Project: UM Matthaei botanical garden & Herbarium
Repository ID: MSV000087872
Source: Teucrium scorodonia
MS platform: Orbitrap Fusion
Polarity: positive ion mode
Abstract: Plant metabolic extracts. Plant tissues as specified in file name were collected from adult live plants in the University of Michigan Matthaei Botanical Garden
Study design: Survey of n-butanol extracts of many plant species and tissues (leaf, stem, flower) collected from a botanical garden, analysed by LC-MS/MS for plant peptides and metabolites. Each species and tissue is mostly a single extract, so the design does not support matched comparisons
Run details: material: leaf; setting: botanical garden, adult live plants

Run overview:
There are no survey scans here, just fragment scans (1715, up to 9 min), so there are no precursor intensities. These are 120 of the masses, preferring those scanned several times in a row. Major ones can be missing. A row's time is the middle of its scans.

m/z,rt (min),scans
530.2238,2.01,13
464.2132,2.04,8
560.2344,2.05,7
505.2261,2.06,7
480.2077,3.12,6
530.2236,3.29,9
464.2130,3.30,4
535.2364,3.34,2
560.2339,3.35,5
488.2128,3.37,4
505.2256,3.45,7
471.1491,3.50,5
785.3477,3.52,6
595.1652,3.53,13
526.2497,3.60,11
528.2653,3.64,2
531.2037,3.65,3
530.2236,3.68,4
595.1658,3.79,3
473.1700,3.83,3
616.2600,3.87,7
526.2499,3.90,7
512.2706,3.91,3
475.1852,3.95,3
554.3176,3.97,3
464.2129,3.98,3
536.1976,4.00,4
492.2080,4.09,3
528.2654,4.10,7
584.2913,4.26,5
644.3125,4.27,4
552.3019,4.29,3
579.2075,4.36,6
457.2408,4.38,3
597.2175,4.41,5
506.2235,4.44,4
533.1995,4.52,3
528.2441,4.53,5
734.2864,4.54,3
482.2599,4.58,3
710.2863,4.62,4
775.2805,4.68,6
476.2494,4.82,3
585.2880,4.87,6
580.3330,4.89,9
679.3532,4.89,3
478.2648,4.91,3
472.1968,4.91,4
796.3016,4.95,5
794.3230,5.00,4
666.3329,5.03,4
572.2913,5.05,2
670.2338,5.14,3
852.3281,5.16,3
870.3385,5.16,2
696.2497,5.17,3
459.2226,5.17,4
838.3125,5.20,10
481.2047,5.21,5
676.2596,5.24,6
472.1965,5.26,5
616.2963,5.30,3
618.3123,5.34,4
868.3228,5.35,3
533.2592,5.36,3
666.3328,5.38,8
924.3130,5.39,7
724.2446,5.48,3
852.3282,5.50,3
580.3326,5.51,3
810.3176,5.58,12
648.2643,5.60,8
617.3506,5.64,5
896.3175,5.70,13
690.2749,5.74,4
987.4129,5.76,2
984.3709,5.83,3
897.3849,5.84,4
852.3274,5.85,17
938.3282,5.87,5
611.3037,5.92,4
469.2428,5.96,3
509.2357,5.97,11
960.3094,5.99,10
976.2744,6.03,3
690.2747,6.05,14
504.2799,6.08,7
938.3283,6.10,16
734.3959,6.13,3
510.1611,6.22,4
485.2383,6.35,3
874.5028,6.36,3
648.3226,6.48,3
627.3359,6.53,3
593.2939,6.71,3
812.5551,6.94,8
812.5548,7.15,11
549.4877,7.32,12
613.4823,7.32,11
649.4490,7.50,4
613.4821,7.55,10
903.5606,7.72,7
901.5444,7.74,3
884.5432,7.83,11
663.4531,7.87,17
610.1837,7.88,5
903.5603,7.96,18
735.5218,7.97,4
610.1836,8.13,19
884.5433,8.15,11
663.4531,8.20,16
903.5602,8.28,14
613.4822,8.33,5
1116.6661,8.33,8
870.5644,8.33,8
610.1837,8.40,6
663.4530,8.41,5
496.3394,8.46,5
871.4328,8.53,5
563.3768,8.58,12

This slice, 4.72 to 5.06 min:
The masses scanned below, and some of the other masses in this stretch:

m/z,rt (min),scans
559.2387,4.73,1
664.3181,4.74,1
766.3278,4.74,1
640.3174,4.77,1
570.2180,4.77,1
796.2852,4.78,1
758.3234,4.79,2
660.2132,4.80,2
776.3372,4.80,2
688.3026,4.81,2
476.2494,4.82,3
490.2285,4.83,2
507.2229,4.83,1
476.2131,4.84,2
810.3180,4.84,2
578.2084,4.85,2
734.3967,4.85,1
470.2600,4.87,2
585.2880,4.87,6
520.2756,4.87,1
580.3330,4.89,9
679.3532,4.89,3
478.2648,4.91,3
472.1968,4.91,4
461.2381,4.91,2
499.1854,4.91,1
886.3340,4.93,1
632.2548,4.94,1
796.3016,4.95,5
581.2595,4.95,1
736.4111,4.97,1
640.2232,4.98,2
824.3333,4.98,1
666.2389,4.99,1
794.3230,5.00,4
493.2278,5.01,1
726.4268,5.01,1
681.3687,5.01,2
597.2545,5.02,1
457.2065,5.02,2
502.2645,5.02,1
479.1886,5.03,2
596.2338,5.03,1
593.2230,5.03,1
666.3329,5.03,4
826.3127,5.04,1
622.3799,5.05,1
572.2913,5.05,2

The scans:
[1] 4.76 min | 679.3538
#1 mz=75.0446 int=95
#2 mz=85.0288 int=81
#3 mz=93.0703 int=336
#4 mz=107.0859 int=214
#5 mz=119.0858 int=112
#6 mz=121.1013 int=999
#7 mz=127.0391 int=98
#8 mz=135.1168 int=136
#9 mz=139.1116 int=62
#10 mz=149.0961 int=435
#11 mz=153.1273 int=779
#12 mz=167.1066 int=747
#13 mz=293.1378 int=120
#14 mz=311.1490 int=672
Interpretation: Tentative composition C32H55O15+.
Peaks:
75.0446 C3H7O2+
85.0288 C4H5O2+
93.0703 C7H9+
107.0859 C8H11+
119.0858 C9H11+
121.1013 C9H13+
135.1168 C10H15+
139.1116 C9H15O+
149.0961 C10H13O+
153.1273 C10H17O+
167.1066 C10H15O2+
293.1378 C16H21O5+
311.1490 C16H23O6+

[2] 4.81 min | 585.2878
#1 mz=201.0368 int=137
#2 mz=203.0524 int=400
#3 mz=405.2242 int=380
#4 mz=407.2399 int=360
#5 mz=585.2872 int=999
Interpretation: Likely formula C27H46O12 ([M+Na]+, ion C27H46NaO12+). Class: Prenol lipids.
Peaks:
201.0368 C6H10NaO6+
203.0524 C6H12NaO6+
405.2242 C21H34NaO6+
407.2399 C21H36NaO6+
585.2872 C27H46NaO12+ (precursor)

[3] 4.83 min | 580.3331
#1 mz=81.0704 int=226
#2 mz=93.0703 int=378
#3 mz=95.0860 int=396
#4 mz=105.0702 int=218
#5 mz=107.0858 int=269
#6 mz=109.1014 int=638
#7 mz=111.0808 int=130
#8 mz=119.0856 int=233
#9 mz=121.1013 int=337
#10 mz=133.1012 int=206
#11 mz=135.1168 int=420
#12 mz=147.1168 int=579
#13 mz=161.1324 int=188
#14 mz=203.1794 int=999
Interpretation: Appears at about the same time as scan 2, and together they fit one molecule, C27H46O12, as [M+Na]+ there and [M+NH4]+ here. So this ion is probably C27H50NO12+.
Peaks:
81.0704 C6H9+
93.0703 C7H9+
95.0860 C7H11+
105.0702 C8H9+
107.0858 C8H11+
109.1014 C8H13+
111.0808 C7H11O+
119.0856 C9H11+
121.1013 C9H13+
133.1012 C10H13+
135.1168 C10H15+
147.1168 C11H15+
161.1324 C12H17+
203.1794 C15H23+

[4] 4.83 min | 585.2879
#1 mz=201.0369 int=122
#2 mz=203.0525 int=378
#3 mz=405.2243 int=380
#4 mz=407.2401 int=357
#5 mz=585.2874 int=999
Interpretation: Likely formula C27H46O12 ([M+Na]+, ion C27H46NaO12+). Class: Prenol lipids.
Peaks:
201.0369 C6H10NaO6+
203.0525 C6H12NaO6+
405.2243 C21H34NaO6+
407.2401 C21H36NaO6+
585.2874 C27H46NaO12+ (precursor)

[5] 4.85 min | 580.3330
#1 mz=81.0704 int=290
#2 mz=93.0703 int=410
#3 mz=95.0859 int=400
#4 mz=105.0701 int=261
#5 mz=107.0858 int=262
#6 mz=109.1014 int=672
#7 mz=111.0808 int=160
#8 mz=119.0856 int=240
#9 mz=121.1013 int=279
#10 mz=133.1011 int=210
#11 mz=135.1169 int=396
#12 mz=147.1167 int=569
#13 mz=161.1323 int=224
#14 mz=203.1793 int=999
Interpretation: Appears at about the same time as scan 2, and the two masses fit one molecule, C27H46O12, as [M+Na]+ there and [M+NH4]+ here. That would make the ion C27H50NO12+.
Peaks:
81.0704 C6H9+
93.0703 C7H9+
95.0859 C7H11+
105.0701 C8H9+
107.0858 C8H11+
109.1014 C8H13+
111.0808 C7H11O+
119.0856 C9H11+
121.1013 C9H13+
133.1011 C10H13+
135.1169 C10H15+
147.1167 C11H15+
161.1323 C12H17+
203.1793 C15H23+

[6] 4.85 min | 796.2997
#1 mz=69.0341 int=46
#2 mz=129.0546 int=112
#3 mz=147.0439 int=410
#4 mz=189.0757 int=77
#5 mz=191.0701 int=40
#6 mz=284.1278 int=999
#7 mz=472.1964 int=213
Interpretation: Likely formula C37H49NO18 ([M+H]+, ion C37H50NO18+). Class: Organooxygen compounds.
Peaks:
69.0341 C4H5O+
129.0546 C6H9O3+
147.0439 C9H7O2+
189.0757 C8H13O5+
191.0701 C11H11O3+
284.1278 C17H18NO3+
472.1964 C25H30NO8+

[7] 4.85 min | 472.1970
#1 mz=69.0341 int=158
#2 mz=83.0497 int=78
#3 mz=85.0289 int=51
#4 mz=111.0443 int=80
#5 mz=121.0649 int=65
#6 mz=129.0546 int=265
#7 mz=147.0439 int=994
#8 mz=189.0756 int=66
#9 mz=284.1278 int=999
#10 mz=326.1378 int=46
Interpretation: Likely formula C25H29NO8 ([M+H]+, ion C25H30NO8+).
Peaks:
69.0341 C4H5O+
83.0497 C5H7O+
85.0289 C4H5O2+
111.0443 C6H7O2+
121.0649 C8H9O+
129.0546 C6H9O3+
147.0439 C9H7O2+
189.0756 C8H13O5+
284.1278 C17H18NO3+
326.1378 C19H20NO4+

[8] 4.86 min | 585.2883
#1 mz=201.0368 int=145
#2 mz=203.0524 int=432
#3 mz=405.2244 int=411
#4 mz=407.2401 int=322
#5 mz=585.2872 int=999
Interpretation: Likely formula C27H46O12 ([M+Na]+, ion C27H46NaO12+). Class: Prenol lipids.
Peaks:
201.0368 C6H10NaO6+
203.0524 C6H12NaO6+
405.2244 C21H34NaO6+
407.2401 C21H36NaO6+
585.2872 C27H46NaO12+ (precursor)

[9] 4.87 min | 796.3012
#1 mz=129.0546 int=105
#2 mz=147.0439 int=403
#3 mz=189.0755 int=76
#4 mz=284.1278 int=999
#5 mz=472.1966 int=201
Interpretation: Likely formula C37H49NO18 ([M+H]+, ion C37H50NO18+). Class: Organooxygen compounds.
Peaks:
129.0546 C6H9O3+
147.0439 C9H7O2+
189.0755 C8H13O5+
284.1278 C17H18NO3+
472.1966 C25H30NO8+

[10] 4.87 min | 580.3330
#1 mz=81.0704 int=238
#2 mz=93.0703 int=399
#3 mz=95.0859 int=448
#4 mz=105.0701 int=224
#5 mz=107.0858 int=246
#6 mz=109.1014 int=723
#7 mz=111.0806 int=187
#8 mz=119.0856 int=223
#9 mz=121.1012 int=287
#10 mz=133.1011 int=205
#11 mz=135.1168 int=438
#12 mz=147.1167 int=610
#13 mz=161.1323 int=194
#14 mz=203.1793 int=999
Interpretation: Comes out with scan 2, and together they fit one molecule, C27H46O12, as [M+Na]+ there and [M+NH4]+ here. The ion is then C27H50NO12+.
Peaks:
81.0704 C6H9+
93.0703 C7H9+
95.0859 C7H11+
105.0701 C8H9+
107.0858 C8H11+
109.1014 C8H13+
111.0806 C7H11O+
119.0856 C9H11+
121.1012 C9H13+
133.1011 C10H13+
135.1168 C10H15+
147.1167 C11H15+
161.1323 C12H17+
203.1793 C15H23+

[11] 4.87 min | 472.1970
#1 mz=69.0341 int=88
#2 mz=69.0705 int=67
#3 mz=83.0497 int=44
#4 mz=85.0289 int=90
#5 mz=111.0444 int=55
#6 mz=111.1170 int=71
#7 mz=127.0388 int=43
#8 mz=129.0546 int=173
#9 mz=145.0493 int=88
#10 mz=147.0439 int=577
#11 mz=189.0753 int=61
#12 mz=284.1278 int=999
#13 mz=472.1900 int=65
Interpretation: Likely formula C25H29NO8 ([M+H]+, ion C25H30NO8+).
Peaks:
69.0341 C4H5O+
69.0705 C5H9+
83.0497 C5H7O+
85.0289 C4H5O2+
111.0444 C6H7O2+
111.1170 C8H15+
129.0546 C6H9O3+
145.0493 C6H9O4+
147.0439 C9H7O2+
189.0753 C8H13O5+
284.1278 C17H18NO3+

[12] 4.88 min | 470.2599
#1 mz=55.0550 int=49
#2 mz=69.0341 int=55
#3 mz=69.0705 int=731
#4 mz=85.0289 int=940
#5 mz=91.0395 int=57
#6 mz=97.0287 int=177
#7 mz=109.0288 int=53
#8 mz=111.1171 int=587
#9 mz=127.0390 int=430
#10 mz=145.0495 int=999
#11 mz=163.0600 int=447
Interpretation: Likely formula C20H36O11 ([M+NH4]+, ion C20H40NO11+). Class: Fatty Acyls.
Peaks:
55.0550 C4H7+
69.0341 C4H5O+
69.0705 C5H9+
85.0289 C4H5O2+
91.0395 C3H7O3+
97.0287 C5H5O2+
109.0288 C6H5O2+
111.1171 C8H15+
145.0495 C6H9O4+
163.0600 C6H11O5+

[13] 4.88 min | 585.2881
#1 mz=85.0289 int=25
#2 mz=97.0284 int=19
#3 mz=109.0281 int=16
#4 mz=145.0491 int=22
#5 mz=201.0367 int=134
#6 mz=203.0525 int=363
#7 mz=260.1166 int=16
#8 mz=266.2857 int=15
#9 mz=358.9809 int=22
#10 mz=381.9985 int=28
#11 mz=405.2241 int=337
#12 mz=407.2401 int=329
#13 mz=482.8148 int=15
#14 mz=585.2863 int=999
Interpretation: Likely formula C27H46O12 ([M+Na]+, ion C27H46NaO12+). Class: Prenol lipids.
Peaks:
85.0289 C4H5O2+
97.0284 C5H5O2+
109.0281 C6H5O2+
145.0491 C6H9O4+
201.0367 C6H10NaO6+
203.0525 C6H12NaO6+
405.2241 C21H34NaO6+
407.2401 C21H36NaO6+
585.2863 C27H46NaO12+ (precursor)

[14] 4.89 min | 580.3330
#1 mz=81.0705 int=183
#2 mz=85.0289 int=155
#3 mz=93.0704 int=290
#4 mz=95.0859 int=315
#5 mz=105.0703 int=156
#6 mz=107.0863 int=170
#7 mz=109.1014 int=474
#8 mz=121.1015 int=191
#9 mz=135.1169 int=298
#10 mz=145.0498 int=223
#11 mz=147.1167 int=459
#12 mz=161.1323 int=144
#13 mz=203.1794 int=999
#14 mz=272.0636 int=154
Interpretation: Comes out with scan 2, and together they fit one molecule, C27H46O12, as [M+Na]+ there and [M+NH4]+ here. So this ion is probably C27H50NO12+.
Peaks:
81.0705 C6H9+
85.0289 C4H5O2+
93.0704 C7H9+
95.0859 C7H11+
105.0703 C8H9+
107.0863 C8H11+
109.1014 C8H13+
121.1015 C9H13+
135.1169 C10H15+
145.0498 C6H9O4+
147.1167 C11H15+
161.1323 C12H17+
203.1794 C15H23+

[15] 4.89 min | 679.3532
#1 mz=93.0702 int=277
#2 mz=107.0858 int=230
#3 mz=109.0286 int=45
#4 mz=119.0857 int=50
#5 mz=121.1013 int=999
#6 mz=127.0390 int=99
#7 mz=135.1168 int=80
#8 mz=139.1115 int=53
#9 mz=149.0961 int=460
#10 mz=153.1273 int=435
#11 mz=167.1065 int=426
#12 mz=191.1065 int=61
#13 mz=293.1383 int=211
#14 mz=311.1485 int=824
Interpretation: Tentative composition C32H55O15+.
Peaks:
93.0702 C7H9+
107.0858 C8H11+
109.0286 C6H5O2+
119.0857 C9H11+
121.1013 C9H13+
135.1168 C10H15+
139.1115 C9H15O+
149.0961 C10H13O+
153.1273 C10H17O+
167.1065 C10H15O2+
191.1065 C12H15O2+
293.1383 C16H21O5+
311.1485 C16H23O6+

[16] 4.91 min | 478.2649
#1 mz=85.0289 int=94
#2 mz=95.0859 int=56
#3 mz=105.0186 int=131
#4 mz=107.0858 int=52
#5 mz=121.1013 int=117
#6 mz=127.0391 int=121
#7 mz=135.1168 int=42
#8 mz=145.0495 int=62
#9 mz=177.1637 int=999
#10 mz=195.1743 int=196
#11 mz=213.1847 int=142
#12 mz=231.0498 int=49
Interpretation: Likely formula C22H36O10 ([M+NH4]+, ion C22H40NO10+).
Peaks:
85.0289 C4H5O2+
95.0859 C7H11+
105.0186 C3H5O4+
107.0858 C8H11+
121.1013 C9H13+
135.1168 C10H15+
145.0495 C6H9O4+
177.1637 C13H21+
195.1743 C13H23O+
213.1847 C13H25O2+
231.0498 C9H11O7+

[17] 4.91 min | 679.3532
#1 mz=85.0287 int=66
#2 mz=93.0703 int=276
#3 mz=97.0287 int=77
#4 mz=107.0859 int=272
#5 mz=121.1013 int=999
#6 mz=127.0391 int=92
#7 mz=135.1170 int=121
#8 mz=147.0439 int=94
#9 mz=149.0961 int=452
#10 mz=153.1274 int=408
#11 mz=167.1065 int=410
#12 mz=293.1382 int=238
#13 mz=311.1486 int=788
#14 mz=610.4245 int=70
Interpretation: Tentative composition C32H55O15+.
Peaks:
85.0287 C4H5O2+
93.0703 C7H9+
97.0287 C5H5O2+
107.0859 C8H11+
121.1013 C9H13+
135.1170 C10H15+
147.0439 C9H7O2+
149.0961 C10H13O+
153.1274 C10H17O+
167.1065 C10H15O2+
293.1382 C16H21O5+
311.1486 C16H23O6+

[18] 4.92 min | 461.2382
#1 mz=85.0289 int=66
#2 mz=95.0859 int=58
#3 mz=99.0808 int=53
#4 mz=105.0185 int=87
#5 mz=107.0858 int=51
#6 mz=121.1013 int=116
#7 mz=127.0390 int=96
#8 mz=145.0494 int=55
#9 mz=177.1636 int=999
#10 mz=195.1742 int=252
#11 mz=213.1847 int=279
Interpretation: Appears at about the same time as scan 16, and the two masses fit one molecule, C22H36O10, as [M+NH4]+ there and [M+H]+ here. So this ion is probably C22H37O10+.
Peaks:
85.0289 C4H5O2+
95.0859 C7H11+
99.0808 C6H11O+
105.0185 C3H5O4+
107.0858 C8H11+
121.1013 C9H13+
145.0494 C6H9O4+
177.1636 C13H21+
195.1742 C13H23O+
213.1847 C13H25O2+

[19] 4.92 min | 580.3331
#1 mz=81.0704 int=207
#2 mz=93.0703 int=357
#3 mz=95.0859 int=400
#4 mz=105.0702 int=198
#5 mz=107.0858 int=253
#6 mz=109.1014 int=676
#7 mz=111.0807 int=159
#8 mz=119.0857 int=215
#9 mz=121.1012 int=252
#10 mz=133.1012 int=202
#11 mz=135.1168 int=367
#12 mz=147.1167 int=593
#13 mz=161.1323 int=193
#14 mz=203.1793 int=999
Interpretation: Comes out with scan 2, and the two masses fit one molecule, C27H46O12, as [M+Na]+ there and [M+NH4]+ here. That would make the ion C27H50NO12+.
Peaks:
81.0704 C6H9+
93.0703 C7H9+
95.0859 C7H11+
105.0702 C8H9+
107.0858 C8H11+
109.1014 C8H13+
111.0807 C7H11O+
119.0857 C9H11+
121.1012 C9H13+
133.1012 C10H13+
135.1168 C10H15+
147.1167 C11H15+
161.1323 C12H17+
203.1793 C15H23+

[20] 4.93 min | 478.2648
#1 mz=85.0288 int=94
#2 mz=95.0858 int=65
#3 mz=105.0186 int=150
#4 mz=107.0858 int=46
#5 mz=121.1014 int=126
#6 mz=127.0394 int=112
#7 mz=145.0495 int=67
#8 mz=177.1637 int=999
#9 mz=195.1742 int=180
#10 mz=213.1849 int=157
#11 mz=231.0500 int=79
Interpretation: Likely formula C22H36O10 ([M+NH4]+, ion C22H40NO10+).
Peaks:
85.0288 C4H5O2+
95.0858 C7H11+
105.0186 C3H5O4+
107.0858 C8H11+
121.1014 C9H13+
145.0495 C6H9O4+
177.1637 C13H21+
195.1742 C13H23O+
213.1849 C13H25O2+
231.0500 C9H11O7+

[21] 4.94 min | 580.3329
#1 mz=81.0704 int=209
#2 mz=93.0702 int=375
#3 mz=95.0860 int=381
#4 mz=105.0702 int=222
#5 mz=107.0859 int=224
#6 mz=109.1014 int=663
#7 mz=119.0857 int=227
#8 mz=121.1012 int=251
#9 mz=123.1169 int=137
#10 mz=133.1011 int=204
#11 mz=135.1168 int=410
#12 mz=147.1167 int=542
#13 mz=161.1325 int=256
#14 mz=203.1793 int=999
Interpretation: Elutes with scan 2, and together they fit one molecule, C27H46O12, as [M+Na]+ there and [M+NH4]+ here. The ion is then C27H50NO12+.
Peaks:
81.0704 C6H9+
93.0702 C7H9+
95.0860 C7H11+
105.0702 C8H9+
107.0859 C8H11+
109.1014 C8H13+
119.0857 C9H11+
121.1012 C9H13+
123.1169 C9H15+
133.1011 C10H13+
135.1168 C10H15+
147.1167 C11H15+
161.1325 C12H17+
203.1793 C15H23+

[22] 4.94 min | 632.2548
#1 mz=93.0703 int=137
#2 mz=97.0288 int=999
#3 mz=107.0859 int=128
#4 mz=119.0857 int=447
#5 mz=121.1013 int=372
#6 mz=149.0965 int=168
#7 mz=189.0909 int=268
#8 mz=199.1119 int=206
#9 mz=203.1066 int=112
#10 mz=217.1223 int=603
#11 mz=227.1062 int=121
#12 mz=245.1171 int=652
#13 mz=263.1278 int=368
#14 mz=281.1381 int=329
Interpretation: Likely formula C28H38O15 ([M+NH4]+, ion C28H42NO15+).
Peaks:
93.0703 C7H9+
97.0288 C5H5O2+
107.0859 C8H11+
119.0857 C9H11+
121.1013 C9H13+
149.0965 C10H13O+
189.0909 C12H13O2+
199.1119 C14H15O+
203.1066 C13H15O2+
217.1223 C14H17O2+
227.1062 C15H15O2+
245.1171 C15H17O3+
263.1278 C15H19O4+
281.1381 C15H21O5+

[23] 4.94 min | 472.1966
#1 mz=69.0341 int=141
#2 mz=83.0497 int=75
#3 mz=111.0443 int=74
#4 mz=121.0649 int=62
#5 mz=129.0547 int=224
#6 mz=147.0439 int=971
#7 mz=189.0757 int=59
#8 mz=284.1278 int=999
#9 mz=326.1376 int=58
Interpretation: The ion is C25H30NO8+.
Peaks:
69.0341 C4H5O+
83.0497 C5H7O+
111.0443 C6H7O2+
121.0649 C8H9O+
129.0547 C6H9O3+
147.0439 C9H7O2+
189.0757 C8H13O5+
284.1278 C17H18NO3+

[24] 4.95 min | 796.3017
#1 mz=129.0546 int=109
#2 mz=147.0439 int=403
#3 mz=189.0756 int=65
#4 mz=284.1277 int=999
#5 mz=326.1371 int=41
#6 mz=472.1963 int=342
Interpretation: Likely formula C37H49NO18 ([M+H]+, ion C37H50NO18+). Class: Organooxygen compounds.
Peaks:
129.0546 C6H9O3+
147.0439 C9H7O2+
189.0756 C8H13O5+
284.1277 C17H18NO3+
472.1963 C25H30NO8+

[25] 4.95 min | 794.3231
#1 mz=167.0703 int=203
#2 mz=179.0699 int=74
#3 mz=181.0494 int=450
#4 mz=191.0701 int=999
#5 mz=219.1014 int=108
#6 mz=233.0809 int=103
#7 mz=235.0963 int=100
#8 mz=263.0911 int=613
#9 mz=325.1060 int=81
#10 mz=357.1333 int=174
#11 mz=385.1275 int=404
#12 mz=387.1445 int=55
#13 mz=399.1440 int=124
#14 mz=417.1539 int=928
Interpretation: Likely formula C38H48O17 ([M+NH4]+, ion C38H52NO17+). Class: Lignan glycosides.
Peaks:
167.0703 C9H11O3+
179.0699 C10H11O3+
181.0494 C9H9O4+
191.0701 C11H11O3+
219.1014 C13H15O3+
233.0809 C13H13O4+
235.0963 C13H15O4+
263.0911 C14H15O5+
325.1060 C19H17O5+
357.1333 C20H21O6+
385.1275 C21H21O7+
387.1445 C21H23O7+
399.1440 C22H23O7+
417.1539 C22H25O8+

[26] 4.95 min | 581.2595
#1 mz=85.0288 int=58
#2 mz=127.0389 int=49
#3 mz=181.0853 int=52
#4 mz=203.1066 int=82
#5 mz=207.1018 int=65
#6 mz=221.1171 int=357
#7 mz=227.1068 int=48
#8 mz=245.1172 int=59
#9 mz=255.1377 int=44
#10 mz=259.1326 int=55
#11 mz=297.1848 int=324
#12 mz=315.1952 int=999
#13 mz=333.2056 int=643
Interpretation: Likely formula C29H40O12 ([M+H]+, ion C29H41O12+).
Peaks:
85.0288 C4H5O2+
203.1066 C13H15O2+
207.1018 C12H15O3+
221.1171 C13H17O3+
227.1068 C15H15O2+
245.1172 C15H17O3+
255.1377 C17H19O2+
259.1326 C16H19O3+
297.1848 C20H25O2+
315.1952 C20H27O3+
333.2056 C20H29O4+

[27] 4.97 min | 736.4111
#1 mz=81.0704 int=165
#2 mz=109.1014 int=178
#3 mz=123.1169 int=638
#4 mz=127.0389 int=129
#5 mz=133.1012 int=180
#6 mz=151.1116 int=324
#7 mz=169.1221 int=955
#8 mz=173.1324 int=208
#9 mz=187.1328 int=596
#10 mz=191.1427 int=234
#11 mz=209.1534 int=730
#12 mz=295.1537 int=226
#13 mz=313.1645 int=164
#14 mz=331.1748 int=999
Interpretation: Candidate ion formulas, none certain: C35H62NO15+, score 0.71. The first would be C35H58O15 as [M+NH4]+. Under C35H62NO15+: fragments: 331.1748 C16H27O7+, 313.1645 C16H25O6+, 295.1537 C16H23O5+, 209.1534 C13H21O2+, 191.1427 C13H19O+, 187.1328 C10H19O3+, 173.1324 C13H17+, 169.1221 C10H17O2+, 151.1116 C10H15O+, 133.1012 C10H13+, 123.1169 C9H15+, 109.1014 C8H13+, 81.0704 C6H9+.

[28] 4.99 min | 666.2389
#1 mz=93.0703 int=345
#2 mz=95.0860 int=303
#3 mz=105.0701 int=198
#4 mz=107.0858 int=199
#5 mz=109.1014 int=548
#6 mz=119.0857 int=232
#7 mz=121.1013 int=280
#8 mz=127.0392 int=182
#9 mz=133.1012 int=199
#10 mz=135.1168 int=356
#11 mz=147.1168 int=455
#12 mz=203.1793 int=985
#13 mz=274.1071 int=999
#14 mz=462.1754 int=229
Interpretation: Tentative composition C31H40NO15+.
Peaks:
93.0703 C7H9+
95.0860 C7H11+
105.0701 C8H9+
107.0858 C8H11+
109.1014 C8H13+
119.0857 C9H11+
121.1013 C9H13+
133.1012 C10H13+
135.1168 C10H15+
147.1168 C11H15+
203.1793 C15H23+
274.1071 C15H16NO4+
462.1754 C23H28NO9+

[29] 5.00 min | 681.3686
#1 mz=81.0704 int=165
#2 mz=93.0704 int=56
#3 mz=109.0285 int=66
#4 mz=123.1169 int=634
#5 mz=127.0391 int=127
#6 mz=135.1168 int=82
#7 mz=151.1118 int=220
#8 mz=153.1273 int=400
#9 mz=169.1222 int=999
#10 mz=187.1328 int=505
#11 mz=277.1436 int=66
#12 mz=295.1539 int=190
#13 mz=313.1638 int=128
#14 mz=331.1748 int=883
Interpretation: Candidate ion formulas, none certain: C32H57O15+, score 0.78. The first would be C32H56O15 as [M+H]+. Under C32H57O15+: peaks explained: 331.1748 C16H27O7+, 313.1638 C16H25O6+, 295.1539 C16H23O5+, 277.1436 C16H21O4+, 187.1328 C10H19O3+, 169.1222 C10H17O2+, 153.1273 C10H17O+, 151.1118 C10H15O+, 135.1168 C10H15+, 123.1169 C9H15+, 109.0285 C6H5O2+, 93.0704 C7H9+, 81.0704 C6H9+.

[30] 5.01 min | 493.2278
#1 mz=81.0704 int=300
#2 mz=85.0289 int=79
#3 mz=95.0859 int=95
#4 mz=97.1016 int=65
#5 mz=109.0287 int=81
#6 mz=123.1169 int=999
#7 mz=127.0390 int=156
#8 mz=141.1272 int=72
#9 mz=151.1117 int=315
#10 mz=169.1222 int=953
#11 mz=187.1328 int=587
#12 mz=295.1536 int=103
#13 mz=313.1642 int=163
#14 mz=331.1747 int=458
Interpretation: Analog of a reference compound (CC1=CCCC(C)CCOC2OC(COC3OCC(O)C(O)C3OC1=O)C(O)C(O)C2O); mass difference +30.0106, +CH2O. So [M+H]+ of C22H36O12. The formula is firmer than the structure.
Peaks:
81.0704 C6H9+
85.0289 C4H5O2+
95.0859 C7H11+
97.1016 C7H13+
109.0287 C6H5O2+
123.1169 C9H15+
141.1272 C9H17O+
151.1117 C10H15O+
169.1222 C10H17O2+
187.1328 C10H19O3+
295.1536 C16H23O5+
313.1642 C16H25O6+
331.1747 C16H27O7+

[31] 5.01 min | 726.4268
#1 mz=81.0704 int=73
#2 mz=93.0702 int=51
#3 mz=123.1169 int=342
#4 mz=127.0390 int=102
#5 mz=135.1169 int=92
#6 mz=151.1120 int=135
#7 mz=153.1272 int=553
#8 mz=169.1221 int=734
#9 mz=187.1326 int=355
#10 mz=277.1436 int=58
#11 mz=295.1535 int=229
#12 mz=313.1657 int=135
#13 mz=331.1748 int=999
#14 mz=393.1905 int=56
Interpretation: Candidate ion formulas, none certain: C34H64NO15+, score 0.71. The first would be C34H60O15 as [M+NH4]+. Under C34H64NO15+: fragment formulas: 393.1905 C21H29O7+, 331.1748 C16H27O7+, 313.1657 C16H25O6+, 295.1535 C16H23O5+, 277.1436 C16H21O4+, 187.1326 C10H19O3+, 169.1221 C10H17O2+, 153.1272 C10H17O+, 151.1120 C10H15O+, 135.1169 C10H15+, 123.1169 C9H15+, 93.0702 C7H9+, 81.0704 C6H9+.

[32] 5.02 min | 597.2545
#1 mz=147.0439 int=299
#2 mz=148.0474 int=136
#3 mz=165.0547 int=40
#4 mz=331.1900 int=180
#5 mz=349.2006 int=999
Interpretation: Likely formula C29H40O13 ([M+H]+, ion C29H41O13+). Class: Prenol lipids.
Peaks:
147.0439 C9H7O2+
165.0547 C9H9O3+
331.1900 C20H27O4+
349.2006 C20H29O5+

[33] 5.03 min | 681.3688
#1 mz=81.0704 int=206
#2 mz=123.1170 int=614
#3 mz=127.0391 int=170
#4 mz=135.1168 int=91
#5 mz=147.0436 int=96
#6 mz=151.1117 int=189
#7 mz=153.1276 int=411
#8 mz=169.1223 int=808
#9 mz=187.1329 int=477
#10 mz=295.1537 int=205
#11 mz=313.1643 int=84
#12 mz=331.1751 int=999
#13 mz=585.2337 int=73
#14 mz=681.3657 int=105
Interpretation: Candidate ion formulas, none certain: C32H57O15+, score 0.79. The first would be C32H56O15 as [M+H]+. Under C32H57O15+: assigned ions: 331.1751 C16H27O7+, 313.1643 C16H25O6+, 295.1537 C16H23O5+, 187.1329 C10H19O3+, 169.1223 C10H17O2+, 153.1276 C10H17O+, 151.1117 C10H15O+, 147.0436 C9H7O2+, 135.1168 C10H15+, 123.1170 C9H15+, 81.0704 C6H9+.

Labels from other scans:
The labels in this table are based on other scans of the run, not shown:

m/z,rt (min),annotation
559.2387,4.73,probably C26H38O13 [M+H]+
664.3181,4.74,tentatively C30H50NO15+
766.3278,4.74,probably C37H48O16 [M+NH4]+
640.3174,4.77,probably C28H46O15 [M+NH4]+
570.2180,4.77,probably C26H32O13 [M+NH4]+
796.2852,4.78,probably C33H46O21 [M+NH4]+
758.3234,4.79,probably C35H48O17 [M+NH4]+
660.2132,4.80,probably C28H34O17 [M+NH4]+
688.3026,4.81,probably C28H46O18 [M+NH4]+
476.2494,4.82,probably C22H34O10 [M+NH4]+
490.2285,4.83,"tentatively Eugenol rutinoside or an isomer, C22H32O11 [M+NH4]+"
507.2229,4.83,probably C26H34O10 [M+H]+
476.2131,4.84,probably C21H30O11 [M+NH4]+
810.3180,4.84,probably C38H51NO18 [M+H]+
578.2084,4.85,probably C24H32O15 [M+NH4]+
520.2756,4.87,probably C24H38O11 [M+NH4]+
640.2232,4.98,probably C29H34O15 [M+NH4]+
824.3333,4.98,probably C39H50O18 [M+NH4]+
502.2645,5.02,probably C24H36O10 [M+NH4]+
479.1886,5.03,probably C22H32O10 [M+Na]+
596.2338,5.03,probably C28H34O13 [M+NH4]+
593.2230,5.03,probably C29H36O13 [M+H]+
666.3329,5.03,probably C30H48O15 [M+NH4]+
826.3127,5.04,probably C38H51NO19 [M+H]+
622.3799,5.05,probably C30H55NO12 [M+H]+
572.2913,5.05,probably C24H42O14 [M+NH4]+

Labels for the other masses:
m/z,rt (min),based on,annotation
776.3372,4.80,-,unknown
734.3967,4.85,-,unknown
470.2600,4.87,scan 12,probably C20H36O11 [M+NH4]+
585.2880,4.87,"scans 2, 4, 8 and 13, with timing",probably [M+Na]+ of the molecule that gives 580.3330 (C27H46O12)
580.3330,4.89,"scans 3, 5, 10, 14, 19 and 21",probably C27H46O12 [M+NH4]+
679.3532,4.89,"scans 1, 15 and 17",tentatively C32H55O15+
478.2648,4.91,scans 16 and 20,probably C22H36O10 [M+NH4]+
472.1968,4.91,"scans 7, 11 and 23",probably C25H29NO8 [M+H]+
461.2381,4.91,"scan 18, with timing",probably [M+H]+ of the molecule that gives 478.2648 (C22H36O10)
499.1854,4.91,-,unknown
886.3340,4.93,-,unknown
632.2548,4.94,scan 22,probably C28H38O15 [M+NH4]+
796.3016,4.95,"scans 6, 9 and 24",probably C37H49NO18 [M+H]+
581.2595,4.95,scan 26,probably C29H40O12 [M+H]+
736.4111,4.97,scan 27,unknown
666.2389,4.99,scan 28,tentatively C31H40NO15+
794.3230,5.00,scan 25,probably C38H48O17 [M+NH4]+
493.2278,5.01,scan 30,probably C22H36O12 [M+H]+
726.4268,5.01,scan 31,unknown
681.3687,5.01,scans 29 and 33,unknown
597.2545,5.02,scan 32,probably C29H40O13 [M+H]+
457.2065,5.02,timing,probably [M+H]+ of the molecule that gives 479.1886 (C22H32O10)

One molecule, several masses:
- At 4.89 min, 2 masses probably come from one molecule, C27H46O12: 580.3330 [M+NH4]+ and 585.2880 [M+Na]+.
- At 4.91 min, 2 masses probably come from one molecule, C22H36O10: 478.2648 [M+NH4]+ and 461.2381 [M+H]+.
- At 5.03 min, 2 masses probably come from one molecule, C22H32O10: 479.1886 [M+Na]+ and 457.2065 [M+H]+.